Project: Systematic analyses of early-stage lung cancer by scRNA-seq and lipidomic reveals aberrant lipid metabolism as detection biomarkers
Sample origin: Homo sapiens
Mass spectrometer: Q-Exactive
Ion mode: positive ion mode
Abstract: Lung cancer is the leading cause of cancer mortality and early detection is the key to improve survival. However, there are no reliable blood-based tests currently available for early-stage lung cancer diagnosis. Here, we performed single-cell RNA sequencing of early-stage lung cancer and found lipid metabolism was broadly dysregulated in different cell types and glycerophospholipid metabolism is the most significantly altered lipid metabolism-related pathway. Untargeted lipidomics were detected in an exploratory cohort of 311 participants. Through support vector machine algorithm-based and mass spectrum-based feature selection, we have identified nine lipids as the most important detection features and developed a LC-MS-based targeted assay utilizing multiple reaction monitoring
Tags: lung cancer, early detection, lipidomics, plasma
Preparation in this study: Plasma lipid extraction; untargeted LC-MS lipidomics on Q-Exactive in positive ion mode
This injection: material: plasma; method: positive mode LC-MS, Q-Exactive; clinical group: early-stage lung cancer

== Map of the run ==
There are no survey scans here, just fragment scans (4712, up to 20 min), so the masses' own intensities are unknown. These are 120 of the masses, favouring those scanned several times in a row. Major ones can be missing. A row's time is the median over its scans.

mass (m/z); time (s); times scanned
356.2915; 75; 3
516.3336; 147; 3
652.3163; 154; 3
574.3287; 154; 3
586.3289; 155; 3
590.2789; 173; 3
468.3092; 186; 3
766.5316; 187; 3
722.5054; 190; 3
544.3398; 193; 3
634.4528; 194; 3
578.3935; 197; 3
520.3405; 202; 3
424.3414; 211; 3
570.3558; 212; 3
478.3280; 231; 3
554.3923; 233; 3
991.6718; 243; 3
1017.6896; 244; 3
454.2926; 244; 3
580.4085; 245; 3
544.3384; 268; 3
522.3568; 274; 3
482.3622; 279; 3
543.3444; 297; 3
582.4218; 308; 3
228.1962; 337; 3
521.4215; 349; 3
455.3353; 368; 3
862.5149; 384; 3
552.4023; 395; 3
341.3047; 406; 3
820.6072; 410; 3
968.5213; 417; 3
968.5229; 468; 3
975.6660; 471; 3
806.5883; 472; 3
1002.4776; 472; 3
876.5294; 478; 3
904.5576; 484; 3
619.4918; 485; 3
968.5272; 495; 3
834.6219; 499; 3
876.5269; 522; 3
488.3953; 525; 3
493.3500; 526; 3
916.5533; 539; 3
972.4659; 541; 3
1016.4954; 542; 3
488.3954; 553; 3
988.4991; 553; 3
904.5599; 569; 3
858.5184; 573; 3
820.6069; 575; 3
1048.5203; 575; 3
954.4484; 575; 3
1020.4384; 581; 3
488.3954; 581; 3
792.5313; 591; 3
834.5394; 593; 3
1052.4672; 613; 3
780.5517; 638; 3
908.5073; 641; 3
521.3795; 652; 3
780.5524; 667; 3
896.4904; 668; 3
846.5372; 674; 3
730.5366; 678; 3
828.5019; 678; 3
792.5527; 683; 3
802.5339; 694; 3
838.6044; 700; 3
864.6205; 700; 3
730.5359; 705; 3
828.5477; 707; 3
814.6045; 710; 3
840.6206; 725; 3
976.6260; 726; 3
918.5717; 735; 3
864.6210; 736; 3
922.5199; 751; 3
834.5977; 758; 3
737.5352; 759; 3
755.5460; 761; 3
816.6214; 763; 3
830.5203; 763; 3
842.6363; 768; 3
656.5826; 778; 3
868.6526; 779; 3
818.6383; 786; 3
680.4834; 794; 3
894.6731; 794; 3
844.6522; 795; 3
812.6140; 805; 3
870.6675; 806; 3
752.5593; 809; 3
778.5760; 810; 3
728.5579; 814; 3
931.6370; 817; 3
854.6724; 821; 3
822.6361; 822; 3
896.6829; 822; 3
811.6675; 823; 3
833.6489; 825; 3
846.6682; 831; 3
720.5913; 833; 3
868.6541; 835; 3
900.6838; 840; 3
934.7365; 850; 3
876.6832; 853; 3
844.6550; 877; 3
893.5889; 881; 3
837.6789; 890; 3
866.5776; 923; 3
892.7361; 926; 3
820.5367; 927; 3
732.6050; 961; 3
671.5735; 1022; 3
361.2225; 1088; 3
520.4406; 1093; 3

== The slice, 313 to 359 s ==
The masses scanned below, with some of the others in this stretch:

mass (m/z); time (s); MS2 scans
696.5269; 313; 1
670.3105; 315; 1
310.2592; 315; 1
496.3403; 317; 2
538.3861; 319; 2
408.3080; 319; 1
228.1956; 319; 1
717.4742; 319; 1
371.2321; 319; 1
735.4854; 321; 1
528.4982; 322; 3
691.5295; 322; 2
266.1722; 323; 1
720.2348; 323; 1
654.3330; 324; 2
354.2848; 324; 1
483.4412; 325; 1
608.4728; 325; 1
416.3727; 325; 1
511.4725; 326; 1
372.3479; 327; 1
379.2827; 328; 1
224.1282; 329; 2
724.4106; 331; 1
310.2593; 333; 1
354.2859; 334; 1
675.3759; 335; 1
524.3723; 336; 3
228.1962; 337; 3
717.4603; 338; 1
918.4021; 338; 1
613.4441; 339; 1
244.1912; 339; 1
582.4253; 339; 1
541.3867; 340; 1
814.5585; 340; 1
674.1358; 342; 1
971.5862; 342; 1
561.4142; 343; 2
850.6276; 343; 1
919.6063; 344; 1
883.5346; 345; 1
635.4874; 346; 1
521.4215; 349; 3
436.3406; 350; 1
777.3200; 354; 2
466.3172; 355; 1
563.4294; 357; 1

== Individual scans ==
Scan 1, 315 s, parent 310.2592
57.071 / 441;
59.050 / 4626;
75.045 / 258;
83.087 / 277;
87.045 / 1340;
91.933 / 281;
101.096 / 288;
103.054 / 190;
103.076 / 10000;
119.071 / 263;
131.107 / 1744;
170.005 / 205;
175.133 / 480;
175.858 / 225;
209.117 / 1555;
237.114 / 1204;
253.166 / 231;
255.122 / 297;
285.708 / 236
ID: Likely formula C15H32O5 ([M+NH4]+, ion C15H36NO5+). Class: Organooxygen compounds.
Possible structures for C15H32O5 [M+NH4]+ (probability): CCCCOCCOCCOCOCCOCCCC (in silico): 0.19 | none of these: 0.81
Fragment ions: 131.107 C7H15O2+ | 103.076 C5H11O2+ | 87.045 C4H7O2+ | 59.050 C3H7O+ | 57.071 C4H9+

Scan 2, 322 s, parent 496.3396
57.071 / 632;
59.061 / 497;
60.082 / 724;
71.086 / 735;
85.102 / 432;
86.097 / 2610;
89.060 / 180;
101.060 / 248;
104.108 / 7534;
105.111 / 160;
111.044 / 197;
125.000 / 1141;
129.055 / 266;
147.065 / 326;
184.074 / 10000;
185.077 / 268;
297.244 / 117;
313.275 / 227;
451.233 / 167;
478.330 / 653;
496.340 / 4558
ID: LPC 16:0, C24H50NO7P, [M+H]+; lysophosphatidylcholine by its class-specific fragments. Branching and the place of the chain on the backbone are not determined.
Fragment ions: 496.340 C24H51NO7P+ precursor | 478.330 C24H49NO6P+ (loss of H2O) | 125.000 C2H6O4P+ | 104.108 C5H14NO+ | 86.097 C5H12N+ | 85.102 C6H13+ | 71.086 C5H11+ | 60.082 C3H10N+ | 57.071 C4H9+

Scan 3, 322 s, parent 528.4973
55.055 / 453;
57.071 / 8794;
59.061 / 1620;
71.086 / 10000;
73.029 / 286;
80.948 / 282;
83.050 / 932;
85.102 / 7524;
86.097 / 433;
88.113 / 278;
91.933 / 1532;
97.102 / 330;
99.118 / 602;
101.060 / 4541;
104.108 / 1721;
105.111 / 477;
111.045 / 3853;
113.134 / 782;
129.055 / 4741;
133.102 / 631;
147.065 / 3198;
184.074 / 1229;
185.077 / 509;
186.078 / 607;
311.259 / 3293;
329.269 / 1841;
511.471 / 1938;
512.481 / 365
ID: The ion is C32H66NO4+. Class: Fatty Acyls.
Fragment ions: 511.471 C32H63O4+ (loss of NH3) | 329.269 C19H37O4+ | 147.065 C6H11O4+ | 133.102 C10H13+ | 129.055 C6H9O3+ | 113.134 C8H17+ | 111.045 C6H7O2+ | 101.060 C5H9O2+ | 99.118 C7H15+ | 85.102 C6H13+ | 83.050 C5H7O+ | 71.086 C5H11+ | 57.071 C4H9+ | 55.055 C4H7+

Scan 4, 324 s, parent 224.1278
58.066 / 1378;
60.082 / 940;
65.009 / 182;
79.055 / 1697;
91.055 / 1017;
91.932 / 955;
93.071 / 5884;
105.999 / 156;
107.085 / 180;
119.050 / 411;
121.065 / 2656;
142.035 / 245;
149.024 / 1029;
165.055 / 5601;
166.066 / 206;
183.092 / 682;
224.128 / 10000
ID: The ion is C12H18NO3+.
Possible structures for C12H18NO3 [M]+ (probability): tyrosine betaine, C[N+](C)(C)C(Cc1ccc(O)cc1)C(=O)O: 0.10 | C[N+](C)(C)CC(OC(=O)O)c1ccccc1 (in silico): 0.05 | none of these: 0.85
Fragment ions: 224.128 C12H18NO3+ precursor | 165.055 C9H9O3+ (loss of C3H9N) | 121.065 C8H9O+ | 119.050 C8H7O+ | 93.071 C7H9+ | 91.055 C7H7+ | 79.055 C6H7+ | 60.082 C3H10N+ | 58.066 C3H8N+

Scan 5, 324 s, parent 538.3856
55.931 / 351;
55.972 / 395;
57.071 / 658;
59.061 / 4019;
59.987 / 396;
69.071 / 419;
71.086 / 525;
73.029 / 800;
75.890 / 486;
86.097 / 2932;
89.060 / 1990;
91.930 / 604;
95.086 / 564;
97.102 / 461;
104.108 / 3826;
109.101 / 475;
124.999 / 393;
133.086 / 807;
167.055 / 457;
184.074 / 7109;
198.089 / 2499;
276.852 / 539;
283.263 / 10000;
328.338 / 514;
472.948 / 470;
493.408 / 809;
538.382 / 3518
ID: lysophosphatidylcholine; LPC 19:0; C27H56NO7P; [M+H]+.
Fragment ions: 283.263 C18H35O2+ | 198.089 C6H17NO4P+ | 109.101 C8H13+ | 104.108 C5H14NO+ | 97.102 C7H13+ | 95.086 C7H11+ | 86.097 C5H12N+ | 73.029 C3H5O2+ | 71.086 C5H11+ | 69.071 C5H9+ | 57.071 C4H9+

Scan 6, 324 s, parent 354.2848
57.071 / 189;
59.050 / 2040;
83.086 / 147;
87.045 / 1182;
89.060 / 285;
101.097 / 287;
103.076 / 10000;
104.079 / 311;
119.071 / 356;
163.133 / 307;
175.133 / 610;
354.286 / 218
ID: Likely formula C17H36O6 ([M+NH4]+, ion C17H40NO6+). Class: Organooxygen compounds.
Possible structures for C17H36O6 [M+NH4]+ (probability): CCCCOCCOCCOCOCCOCCOCCCC: 0.42 | none of these: 0.58
Fragment ions: 354.286 C17H40NO6+ precursor | 175.133 C9H19O3+ | 103.076 C5H11O2+ | 87.045 C4H7O2+ | 59.050 C3H7O+

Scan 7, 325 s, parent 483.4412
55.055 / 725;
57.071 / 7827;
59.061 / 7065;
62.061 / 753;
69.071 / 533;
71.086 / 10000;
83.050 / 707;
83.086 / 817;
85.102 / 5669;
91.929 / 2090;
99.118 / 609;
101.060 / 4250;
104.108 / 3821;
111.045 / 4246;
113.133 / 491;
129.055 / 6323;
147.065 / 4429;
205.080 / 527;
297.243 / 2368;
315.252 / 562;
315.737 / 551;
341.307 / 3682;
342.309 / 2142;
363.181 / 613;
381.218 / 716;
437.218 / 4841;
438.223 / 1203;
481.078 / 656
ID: Likely formula C30H58O4 ([M+H]+, ion C30H59O4+). Class: Fatty Acyls.
Possible structures for C30H58O4 [M+H]+ (probability): bis(10-methylundecyl) hexanedioate, CC(C)CCCCCCCCCOC(=O)CCCCC(=O)OCCCCCCCCCC(C)C: 0.24 | didodecyl hexanedioate, CCCCCCCCCCCCOC(=O)CCCCC(=O)OCCCCCCCCCCCC: 0.09 | bis(2-ethyldecyl) hexanedioate, CCCCCCCCC(CC)COC(=O)CCCCC(=O)OCC(CC)CCCCCCCC: 0.05 | bis(2-butyloctyl) hexanedioate, CCCCCCC(CCCC)COC(=O)CCCCC(=O)OCC(CCCC)CCCCCC: 0.04 | none of these: 0.58
Fragment ions: 341.307 C21H41O3+ | 297.243 C18H33O3+ | 147.065 C6H11O4+ | 129.055 C6H9O3+ | 113.133 C8H17+ | 111.045 C6H7O2+ | 101.060 C5H9O2+ | 99.118 C7H15+ | 85.102 C6H13+ | 83.086 C6H11+ | 83.050 C5H7O+ | 71.086 C5H11+ | 69.071 C5H9+ | 57.071 C4H9+ | 55.055 C4H7+

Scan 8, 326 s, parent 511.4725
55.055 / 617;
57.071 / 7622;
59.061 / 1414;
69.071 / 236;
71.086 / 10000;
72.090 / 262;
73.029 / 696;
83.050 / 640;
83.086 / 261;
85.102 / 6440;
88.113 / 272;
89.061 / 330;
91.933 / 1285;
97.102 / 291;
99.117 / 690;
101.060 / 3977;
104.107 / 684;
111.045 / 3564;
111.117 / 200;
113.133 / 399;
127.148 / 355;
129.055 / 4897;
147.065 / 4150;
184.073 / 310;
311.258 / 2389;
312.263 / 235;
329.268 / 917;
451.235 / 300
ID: The ion is C32H63O4+. Class: Fatty Acyls.
Fragment ions: 329.268 C19H37O4+ | 311.258 C19H35O3+ | 147.065 C6H11O4+ | 129.055 C6H9O3+ | 111.045 C6H7O2+ | 101.060 C5H9O2+ | 99.117 C7H15+ | 85.102 C6H13+ | 83.050 C5H7O+ | 73.029 C3H5O2+ | 71.086 C5H11+ | 57.071 C4H9+ | 55.055 C4H7+

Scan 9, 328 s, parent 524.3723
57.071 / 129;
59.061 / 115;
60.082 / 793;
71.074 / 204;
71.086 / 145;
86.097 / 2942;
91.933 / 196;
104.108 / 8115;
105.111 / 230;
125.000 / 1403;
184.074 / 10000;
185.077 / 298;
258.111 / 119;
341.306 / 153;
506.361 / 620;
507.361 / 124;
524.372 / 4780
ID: Lipid: LPC 18:0 (C26H54NO7P, [M+H]+).
Fragment ions: 524.372 C26H55NO7P+ precursor | 506.361 C26H53NO6P+ (loss of H2O) | 125.000 C2H6O4P+ | 104.108 C5H14NO+ | 86.097 C5H12N+ | 60.082 C3H10N+

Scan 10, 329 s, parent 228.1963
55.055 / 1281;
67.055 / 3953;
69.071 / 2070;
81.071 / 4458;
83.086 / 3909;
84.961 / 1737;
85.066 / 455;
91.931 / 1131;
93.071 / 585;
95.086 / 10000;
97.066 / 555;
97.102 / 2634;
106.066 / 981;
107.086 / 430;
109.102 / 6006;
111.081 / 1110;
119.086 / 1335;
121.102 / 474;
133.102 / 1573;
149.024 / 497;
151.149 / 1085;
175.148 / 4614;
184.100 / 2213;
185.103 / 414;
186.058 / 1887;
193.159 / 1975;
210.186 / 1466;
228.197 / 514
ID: The ion is C13H26NO2+. Class: Fatty Acyls.
Fragment ions: 228.197 C13H26NO2+ precursor | 210.186 C13H24NO+ (loss of H2O) | 193.159 C13H21O+ (loss of H2O + NH3) | 175.148 C13H19+ (loss of 2 H2O + NH3) | 151.149 C11H19+ (loss of C2H7NO2) | 133.102 C10H13+ | 121.102 C9H13+ | 119.086 C9H11+ | 111.081 C7H11O+ | 109.102 C8H13+ | 107.086 C8H11+ | 106.066 C7H8N+ | 97.102 C7H13+ | 97.066 C6H9O+ | 95.086 C7H11+ | 93.071 C7H9+ | 85.066 C5H9O+ | 83.086 C6H11+ | 81.071 C6H9+ | 69.071 C5H9+ | 67.055 C5H7+ | 55.055 C4H7+

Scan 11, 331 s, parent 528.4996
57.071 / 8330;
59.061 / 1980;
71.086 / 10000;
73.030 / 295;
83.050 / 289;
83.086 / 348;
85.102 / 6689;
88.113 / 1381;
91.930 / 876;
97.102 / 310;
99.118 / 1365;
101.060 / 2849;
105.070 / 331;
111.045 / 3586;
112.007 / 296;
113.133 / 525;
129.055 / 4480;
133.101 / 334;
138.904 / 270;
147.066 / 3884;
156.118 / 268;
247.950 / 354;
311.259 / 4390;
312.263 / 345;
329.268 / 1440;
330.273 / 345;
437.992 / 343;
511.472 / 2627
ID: The ion is C32H66NO4+. Class: Fatty Acyls.
Fragment ions: 511.472 C32H63O4+ (loss of NH3) | 329.268 C19H37O4+ | 147.066 C6H11O4+ | 129.055 C6H9O3+ | 113.133 C8H17+ | 111.045 C6H7O2+ | 101.060 C5H9O2+ | 99.118 C7H15+ | 85.102 C6H13+ | 71.086 C5H11+ | 57.071 C4H9+

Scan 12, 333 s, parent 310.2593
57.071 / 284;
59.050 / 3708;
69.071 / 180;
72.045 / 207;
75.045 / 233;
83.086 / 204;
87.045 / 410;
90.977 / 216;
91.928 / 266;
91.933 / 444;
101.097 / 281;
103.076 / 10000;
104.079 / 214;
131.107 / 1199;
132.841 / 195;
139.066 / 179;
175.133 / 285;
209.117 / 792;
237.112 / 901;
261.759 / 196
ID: Likely formula C15H32O5 ([M+NH4]+, ion C15H36NO5+). Class: Organooxygen compounds.
Possible structures for C15H32O5 [M+NH4]+ (probability): CCCCOCCOCCOCOCCOCCCC (in silico): 0.19 | none of these: 0.81
Fragment ions: 131.107 C7H15O2+ | 103.076 C5H11O2+ | 87.045 C4H7O2+ | 59.050 C3H7O+

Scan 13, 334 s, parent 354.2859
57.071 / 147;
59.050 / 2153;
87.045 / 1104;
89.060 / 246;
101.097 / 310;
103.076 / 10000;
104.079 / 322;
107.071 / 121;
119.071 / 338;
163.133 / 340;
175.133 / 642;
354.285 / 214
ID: Likely formula C17H36O6 ([M+NH4]+, ion C17H40NO6+). Class: Organooxygen compounds.
Possible structures for C17H36O6 [M+NH4]+ (probability): CCCCOCCOCCOCOCCOCCOCCCC: 0.42 | none of these: 0.58
Fragment ions: 354.285 C17H40NO6+ precursor | 175.133 C9H19O3+ | 103.076 C5H11O2+ | 87.045 C4H7O2+ | 59.050 C3H7O+

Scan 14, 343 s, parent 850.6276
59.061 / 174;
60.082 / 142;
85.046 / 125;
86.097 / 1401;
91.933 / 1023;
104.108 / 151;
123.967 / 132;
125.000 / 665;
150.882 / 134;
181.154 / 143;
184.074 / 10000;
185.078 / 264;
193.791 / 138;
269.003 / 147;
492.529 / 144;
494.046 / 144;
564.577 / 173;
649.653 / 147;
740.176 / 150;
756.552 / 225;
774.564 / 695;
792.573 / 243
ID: The ion is C49H89NO8P+. Class: Glycerophospholipids.
Fragment ions: 125.000 C2H6O4P+ | 86.097 C5H12N+

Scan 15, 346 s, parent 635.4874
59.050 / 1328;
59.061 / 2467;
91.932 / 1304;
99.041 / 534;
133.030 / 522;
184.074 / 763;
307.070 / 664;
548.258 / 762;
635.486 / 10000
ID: Fragments with one fitting formula: 59.061 C2H7N2+, 59.050 C3H7O+. Formula: undetermined. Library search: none.

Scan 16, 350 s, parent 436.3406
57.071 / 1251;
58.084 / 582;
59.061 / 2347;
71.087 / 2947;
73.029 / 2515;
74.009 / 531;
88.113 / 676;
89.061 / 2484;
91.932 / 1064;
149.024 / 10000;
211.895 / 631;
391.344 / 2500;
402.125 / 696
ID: The ion is C26H46NO4+. Class: Benzene and substituted derivatives.
Fragment ions: 391.344 C25H45NO2+• | 149.024 C8H5O3+ | 73.029 C3H5O2+ | 71.087 C5H11+ | 57.071 C4H9+

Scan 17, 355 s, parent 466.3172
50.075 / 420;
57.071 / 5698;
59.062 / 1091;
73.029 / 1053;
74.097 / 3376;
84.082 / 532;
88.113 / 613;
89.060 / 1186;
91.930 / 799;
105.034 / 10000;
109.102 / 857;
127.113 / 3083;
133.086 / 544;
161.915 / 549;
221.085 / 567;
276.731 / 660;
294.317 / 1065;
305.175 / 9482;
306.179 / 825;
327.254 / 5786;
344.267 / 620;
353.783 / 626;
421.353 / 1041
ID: The ion is C26H44NO6+. Class: Benzene and substituted derivatives.
Fragment ions: 327.254 C19H35O4+ | 305.175 C18H25O4+ | 294.317 C20H40N+ | 127.113 C8H15O+ | 109.102 C8H13+ | 105.034 C7H5O+ | 73.029 C3H5O2+ | 57.071 C4H9+

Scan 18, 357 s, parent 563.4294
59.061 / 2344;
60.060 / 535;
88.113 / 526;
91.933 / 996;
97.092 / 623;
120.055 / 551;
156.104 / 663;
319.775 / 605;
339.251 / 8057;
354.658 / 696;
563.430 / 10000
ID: Fragments with one fitting formula: 88.113 C5H14N+, 59.061 C2H7N2+. Formula: undetermined. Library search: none.

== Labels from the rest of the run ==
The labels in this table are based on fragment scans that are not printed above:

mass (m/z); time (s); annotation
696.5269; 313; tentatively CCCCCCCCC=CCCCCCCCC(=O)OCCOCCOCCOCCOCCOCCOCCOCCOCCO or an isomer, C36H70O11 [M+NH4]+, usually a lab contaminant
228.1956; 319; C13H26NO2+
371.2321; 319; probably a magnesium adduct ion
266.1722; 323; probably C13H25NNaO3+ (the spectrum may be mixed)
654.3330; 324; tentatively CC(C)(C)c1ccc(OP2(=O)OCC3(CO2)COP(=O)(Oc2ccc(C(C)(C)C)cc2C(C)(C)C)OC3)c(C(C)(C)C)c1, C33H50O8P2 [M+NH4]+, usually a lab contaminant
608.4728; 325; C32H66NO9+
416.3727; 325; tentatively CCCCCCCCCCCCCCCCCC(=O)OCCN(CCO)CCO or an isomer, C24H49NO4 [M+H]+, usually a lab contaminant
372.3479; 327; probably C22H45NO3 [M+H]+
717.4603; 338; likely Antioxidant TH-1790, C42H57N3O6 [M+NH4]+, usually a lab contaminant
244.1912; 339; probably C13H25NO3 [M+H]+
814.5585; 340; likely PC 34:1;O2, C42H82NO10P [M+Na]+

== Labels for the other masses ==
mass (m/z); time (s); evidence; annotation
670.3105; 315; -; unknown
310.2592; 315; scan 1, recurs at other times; probably C15H32O5 [M+NH4]+ (perhaps background, or a peak's tail)
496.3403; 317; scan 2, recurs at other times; LPC 16:0, C24H50NO7P [M+H]+ (perhaps background, or a peak's tail)
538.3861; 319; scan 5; LPC 19:0, C27H56NO7P [M+H]+
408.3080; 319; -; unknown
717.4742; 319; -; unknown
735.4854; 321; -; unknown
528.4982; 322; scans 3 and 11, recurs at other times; C32H66NO4+ (perhaps background, or a peak's tail)
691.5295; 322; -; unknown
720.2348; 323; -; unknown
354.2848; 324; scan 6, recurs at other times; probably C17H36O6 [M+NH4]+ (perhaps background, or a peak's tail)
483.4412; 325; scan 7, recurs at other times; probably C30H58O4 [M+H]+ (perhaps background, or a peak's tail)
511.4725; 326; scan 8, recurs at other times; C32H63O4+ (perhaps background, or a peak's tail)
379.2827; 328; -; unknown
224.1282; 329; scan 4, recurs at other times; C12H18NO3+ (perhaps background, or a peak's tail)
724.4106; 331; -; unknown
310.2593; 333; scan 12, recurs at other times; probably C15H32O5 [M+NH4]+ (perhaps background, or a peak's tail)
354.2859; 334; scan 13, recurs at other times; probably C17H36O6 [M+NH4]+ (perhaps background, or a peak's tail)
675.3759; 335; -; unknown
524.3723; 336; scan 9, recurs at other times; LPC 18:0, C26H54NO7P [M+H]+ (perhaps background, or a peak's tail)
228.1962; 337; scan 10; C13H26NO2+
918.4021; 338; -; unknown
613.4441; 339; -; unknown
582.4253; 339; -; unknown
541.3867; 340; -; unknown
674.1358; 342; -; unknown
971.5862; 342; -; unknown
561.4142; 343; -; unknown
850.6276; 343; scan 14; C49H89NO8P+
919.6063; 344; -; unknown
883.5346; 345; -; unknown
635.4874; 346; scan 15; unknown
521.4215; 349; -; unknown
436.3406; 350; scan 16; C26H46NO4+
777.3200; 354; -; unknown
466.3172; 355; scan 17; C26H44NO6+
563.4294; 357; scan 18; unknown